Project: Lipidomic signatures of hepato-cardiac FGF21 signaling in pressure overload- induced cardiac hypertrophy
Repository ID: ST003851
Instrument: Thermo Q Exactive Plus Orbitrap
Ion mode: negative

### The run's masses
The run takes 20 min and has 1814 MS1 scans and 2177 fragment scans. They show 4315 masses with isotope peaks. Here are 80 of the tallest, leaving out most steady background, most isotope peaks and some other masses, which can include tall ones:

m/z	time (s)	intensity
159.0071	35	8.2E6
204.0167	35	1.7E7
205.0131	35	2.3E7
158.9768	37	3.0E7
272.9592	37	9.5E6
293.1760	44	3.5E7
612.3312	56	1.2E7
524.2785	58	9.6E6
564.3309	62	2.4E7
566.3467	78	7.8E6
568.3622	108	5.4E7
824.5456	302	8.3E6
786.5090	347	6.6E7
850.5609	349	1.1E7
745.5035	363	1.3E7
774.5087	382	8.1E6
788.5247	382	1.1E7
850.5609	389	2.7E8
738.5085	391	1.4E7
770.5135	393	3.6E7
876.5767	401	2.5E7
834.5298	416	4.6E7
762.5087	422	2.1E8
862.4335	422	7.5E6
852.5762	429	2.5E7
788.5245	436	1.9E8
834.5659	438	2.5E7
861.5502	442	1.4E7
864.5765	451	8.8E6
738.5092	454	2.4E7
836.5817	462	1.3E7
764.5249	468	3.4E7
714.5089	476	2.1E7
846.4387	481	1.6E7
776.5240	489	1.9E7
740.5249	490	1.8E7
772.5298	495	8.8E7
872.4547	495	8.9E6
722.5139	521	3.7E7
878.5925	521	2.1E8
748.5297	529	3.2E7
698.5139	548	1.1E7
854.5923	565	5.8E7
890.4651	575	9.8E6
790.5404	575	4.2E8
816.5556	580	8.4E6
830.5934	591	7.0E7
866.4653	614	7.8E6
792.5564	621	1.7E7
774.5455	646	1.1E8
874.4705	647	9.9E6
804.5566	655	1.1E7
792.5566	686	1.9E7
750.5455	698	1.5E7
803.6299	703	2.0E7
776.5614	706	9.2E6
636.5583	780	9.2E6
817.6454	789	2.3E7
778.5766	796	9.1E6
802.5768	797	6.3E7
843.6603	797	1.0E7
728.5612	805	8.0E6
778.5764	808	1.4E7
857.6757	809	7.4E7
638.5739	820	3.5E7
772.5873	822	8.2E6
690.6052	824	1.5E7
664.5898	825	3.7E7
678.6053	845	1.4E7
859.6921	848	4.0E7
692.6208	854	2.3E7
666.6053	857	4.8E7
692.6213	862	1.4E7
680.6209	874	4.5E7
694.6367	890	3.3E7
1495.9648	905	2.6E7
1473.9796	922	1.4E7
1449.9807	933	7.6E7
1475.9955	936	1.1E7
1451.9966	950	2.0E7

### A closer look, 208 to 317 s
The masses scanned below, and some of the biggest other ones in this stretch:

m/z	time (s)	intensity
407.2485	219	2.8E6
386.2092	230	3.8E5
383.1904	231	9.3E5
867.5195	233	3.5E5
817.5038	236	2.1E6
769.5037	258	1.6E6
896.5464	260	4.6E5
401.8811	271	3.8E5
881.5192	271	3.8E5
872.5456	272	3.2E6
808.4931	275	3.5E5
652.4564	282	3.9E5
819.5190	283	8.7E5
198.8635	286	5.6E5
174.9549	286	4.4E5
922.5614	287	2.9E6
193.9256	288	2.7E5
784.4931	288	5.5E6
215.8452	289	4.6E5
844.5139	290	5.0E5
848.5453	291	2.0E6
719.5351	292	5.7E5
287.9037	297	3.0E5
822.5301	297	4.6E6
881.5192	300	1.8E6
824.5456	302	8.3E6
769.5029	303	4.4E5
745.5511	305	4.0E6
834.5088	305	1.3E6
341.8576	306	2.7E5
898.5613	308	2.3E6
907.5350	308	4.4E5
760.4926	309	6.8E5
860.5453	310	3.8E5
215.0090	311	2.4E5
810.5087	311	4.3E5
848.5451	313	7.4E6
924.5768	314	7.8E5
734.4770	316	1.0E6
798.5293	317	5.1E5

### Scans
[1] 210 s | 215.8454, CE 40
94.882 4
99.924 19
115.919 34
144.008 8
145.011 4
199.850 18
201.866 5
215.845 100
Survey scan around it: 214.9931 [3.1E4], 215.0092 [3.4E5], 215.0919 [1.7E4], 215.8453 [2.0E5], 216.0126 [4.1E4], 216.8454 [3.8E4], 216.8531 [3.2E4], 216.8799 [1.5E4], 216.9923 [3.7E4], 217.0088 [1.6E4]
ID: Reads as inorganic or metal-containing ion.

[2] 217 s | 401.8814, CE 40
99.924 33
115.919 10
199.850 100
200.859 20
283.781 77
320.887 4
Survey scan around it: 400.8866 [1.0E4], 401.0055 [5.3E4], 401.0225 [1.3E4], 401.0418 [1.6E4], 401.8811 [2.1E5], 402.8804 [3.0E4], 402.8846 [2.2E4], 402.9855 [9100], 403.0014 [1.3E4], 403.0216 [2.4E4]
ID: Reads as inorganic or metal-containing ion.

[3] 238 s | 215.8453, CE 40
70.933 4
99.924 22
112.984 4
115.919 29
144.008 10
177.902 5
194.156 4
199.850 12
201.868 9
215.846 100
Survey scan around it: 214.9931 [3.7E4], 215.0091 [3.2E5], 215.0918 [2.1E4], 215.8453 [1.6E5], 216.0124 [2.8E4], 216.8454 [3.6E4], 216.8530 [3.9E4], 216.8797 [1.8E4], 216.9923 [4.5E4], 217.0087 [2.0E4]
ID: Reads as inorganic or metal-containing ion.

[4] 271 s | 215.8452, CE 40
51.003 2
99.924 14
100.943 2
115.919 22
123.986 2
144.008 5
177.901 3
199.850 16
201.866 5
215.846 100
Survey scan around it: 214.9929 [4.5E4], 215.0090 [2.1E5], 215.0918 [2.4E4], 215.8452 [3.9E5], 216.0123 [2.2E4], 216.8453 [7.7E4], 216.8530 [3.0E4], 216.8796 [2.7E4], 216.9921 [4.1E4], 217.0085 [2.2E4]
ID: Reads as inorganic or metal-containing ion.

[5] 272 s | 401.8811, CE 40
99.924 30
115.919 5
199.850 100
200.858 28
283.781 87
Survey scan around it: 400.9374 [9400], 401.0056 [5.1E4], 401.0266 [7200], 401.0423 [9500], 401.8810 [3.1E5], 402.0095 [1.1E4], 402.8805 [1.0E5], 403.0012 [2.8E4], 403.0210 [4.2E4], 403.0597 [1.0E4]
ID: Reads as inorganic or metal-containing ion.

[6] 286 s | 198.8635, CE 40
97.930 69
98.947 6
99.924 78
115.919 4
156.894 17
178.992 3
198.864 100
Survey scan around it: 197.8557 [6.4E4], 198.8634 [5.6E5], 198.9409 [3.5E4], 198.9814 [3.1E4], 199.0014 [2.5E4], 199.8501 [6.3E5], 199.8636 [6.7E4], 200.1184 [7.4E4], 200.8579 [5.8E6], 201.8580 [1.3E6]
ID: Reads as inorganic or metal-containing ion.

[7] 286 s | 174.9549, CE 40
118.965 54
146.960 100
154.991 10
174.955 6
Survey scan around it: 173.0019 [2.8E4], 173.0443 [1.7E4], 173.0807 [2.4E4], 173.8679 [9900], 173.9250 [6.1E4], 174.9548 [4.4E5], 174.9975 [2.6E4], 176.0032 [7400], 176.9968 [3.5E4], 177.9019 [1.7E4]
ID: Reads as inorganic or metal-containing ion.

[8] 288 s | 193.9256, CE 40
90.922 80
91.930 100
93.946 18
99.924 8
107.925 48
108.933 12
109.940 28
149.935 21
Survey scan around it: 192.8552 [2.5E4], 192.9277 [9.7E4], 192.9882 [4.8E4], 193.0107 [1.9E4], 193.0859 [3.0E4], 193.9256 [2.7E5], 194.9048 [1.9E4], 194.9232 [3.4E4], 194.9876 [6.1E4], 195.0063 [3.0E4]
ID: Reads as inorganic or metal-containing ion.

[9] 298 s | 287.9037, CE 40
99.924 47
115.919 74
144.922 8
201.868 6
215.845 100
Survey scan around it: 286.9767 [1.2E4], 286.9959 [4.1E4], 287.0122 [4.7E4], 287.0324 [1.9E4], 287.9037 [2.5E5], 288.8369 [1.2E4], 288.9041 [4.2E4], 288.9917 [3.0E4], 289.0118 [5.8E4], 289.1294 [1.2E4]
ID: Reads as inorganic or metal-containing ion.

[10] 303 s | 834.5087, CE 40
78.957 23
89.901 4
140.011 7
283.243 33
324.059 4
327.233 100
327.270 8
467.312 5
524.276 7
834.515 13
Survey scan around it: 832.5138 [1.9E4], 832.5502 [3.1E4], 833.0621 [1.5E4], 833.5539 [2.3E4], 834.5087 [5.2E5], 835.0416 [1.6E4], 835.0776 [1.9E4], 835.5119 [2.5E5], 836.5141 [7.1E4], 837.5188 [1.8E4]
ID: [M-H]- of PE 22:6_22:6, C49H74NO8P (rule-based lipid annotation). Double-bond positions are not determined.
Annotated peaks:
- 834.515 C49H73NO8P- precursor
- 524.276 C27H43NO7P-
- 327.233 C22H31O2-
- 283.243 C21H31-
- 140.011 C2H7NO4P-

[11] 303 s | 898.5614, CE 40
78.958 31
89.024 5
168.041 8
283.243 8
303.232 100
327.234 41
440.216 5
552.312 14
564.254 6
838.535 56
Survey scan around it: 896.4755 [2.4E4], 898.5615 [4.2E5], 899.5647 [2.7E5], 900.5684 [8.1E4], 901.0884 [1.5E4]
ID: Lipid: PC 20:4_22:6 (C50H80NO8P, [M+HCOO]-).
Annotated peaks:
- 303.232 C20H31O2-
- 283.243 C21H31-
- 89.024 C3H5O3-

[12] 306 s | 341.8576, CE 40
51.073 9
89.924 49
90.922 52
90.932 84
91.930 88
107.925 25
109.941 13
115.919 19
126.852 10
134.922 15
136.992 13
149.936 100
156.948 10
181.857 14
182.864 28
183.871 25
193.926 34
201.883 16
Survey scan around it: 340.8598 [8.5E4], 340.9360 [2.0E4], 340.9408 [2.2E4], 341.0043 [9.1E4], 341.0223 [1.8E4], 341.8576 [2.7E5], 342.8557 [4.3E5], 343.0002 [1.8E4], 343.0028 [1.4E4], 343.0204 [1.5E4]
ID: Reads as inorganic or metal-containing ion.

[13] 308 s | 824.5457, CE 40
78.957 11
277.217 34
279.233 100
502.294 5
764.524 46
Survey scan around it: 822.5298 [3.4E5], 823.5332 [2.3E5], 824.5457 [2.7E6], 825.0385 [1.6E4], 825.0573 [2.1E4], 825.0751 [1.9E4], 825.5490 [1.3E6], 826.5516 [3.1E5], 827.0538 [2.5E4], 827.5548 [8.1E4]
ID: Lipid: PC 18:2_18:3 (C44H78NO8P, [M+HCOO]-).
Annotated peaks:
- 764.524 C43H75NO8P- (C2H4O2 lost)
- 502.294 C25H45NO7P-
- 279.233 C18H31O2-
- 277.217 C18H29O2-

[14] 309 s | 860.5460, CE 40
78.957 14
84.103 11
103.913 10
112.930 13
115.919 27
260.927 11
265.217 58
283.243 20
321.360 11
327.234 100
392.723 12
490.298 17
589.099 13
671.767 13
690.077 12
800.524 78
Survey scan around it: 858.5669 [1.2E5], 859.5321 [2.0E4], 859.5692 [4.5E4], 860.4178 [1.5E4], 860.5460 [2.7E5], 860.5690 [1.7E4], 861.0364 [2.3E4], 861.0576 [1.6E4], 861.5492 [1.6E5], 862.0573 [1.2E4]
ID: Fragments are those of a phosphatidylcholine. Mass fits PC 17:2_22:6, C47H78NO8P, as [M+HCOO]-. Chain lengths come from the fragments; sn-positions and double-bond positions are open.
Annotated peaks:
- 800.524 C46H75NO8P- (C2H4O2 lost)
- 283.243 C21H31-
- 265.217 C17H29O2-

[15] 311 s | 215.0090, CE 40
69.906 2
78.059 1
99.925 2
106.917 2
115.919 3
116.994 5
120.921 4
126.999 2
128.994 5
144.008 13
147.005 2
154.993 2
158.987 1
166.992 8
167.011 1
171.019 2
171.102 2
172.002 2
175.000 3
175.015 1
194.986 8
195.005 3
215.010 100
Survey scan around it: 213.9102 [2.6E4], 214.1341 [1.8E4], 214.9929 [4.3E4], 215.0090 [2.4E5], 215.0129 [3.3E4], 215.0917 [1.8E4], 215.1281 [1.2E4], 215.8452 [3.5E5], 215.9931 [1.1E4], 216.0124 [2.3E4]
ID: Reads as metal adduct ion.

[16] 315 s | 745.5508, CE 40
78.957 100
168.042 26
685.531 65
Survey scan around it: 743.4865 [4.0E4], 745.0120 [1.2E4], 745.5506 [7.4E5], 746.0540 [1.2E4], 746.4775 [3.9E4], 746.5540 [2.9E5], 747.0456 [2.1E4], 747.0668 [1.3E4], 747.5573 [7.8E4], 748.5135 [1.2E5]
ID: [M+HCOO]- of SM 34:2;O2, C39H77N2O6P (rule-based lipid annotation). Sum composition; the individual chains are not resolved.
Annotated peaks:
- 168.042 C4H11NO4P-

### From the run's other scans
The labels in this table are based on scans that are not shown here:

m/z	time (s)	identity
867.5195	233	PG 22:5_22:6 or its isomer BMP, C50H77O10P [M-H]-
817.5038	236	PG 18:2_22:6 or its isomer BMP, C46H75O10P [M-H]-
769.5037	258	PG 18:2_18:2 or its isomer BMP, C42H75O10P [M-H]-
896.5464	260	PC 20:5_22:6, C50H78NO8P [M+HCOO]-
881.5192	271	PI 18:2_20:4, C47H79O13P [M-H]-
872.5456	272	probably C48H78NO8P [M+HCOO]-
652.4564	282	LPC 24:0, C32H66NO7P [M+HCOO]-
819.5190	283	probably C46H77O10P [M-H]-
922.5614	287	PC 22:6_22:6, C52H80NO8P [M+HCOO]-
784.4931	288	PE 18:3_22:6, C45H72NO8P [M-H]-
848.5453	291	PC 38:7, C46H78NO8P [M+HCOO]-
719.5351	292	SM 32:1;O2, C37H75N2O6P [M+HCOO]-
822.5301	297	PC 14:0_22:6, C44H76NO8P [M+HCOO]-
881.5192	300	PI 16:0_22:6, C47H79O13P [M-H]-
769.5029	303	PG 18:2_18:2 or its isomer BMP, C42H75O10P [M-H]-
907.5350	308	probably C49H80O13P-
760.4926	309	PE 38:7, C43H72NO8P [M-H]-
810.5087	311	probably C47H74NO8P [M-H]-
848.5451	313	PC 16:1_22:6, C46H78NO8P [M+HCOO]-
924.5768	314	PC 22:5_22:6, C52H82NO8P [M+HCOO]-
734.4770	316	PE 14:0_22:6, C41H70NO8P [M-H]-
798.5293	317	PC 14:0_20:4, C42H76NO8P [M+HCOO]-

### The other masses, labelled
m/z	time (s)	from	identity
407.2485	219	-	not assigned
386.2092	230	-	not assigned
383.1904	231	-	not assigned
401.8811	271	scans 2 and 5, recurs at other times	probably an inorganic or metal-containing ion (perhaps background, or a peak's tail)
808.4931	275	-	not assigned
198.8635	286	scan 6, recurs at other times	probably an inorganic or metal-containing ion (perhaps background, or a peak's tail)
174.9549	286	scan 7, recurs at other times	probably an inorganic or metal-containing ion (perhaps background, or a peak's tail)
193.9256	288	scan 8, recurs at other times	probably an inorganic or metal-containing ion (perhaps background, or a peak's tail)
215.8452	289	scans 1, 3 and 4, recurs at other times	probably an inorganic or metal-containing ion (perhaps background, or a peak's tail)
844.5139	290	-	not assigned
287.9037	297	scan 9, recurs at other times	probably an inorganic or metal-containing ion (perhaps background, or a peak's tail)
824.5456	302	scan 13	PC 18:2_18:3, C44H78NO8P [M+HCOO]-
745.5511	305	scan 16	SM 34:2;O2, C39H77N2O6P [M+HCOO]-
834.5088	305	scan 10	PE 22:6_22:6, C49H74NO8P [M-H]-
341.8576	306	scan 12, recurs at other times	probably an inorganic or metal-containing ion (perhaps background, or a peak's tail)
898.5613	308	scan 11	PC 20:4_22:6, C50H80NO8P [M+HCOO]-
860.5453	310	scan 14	PC 17:2_22:6, C47H78NO8P [M+HCOO]-
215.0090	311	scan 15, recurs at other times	probably a metal adduct ion (perhaps background, or a peak's tail)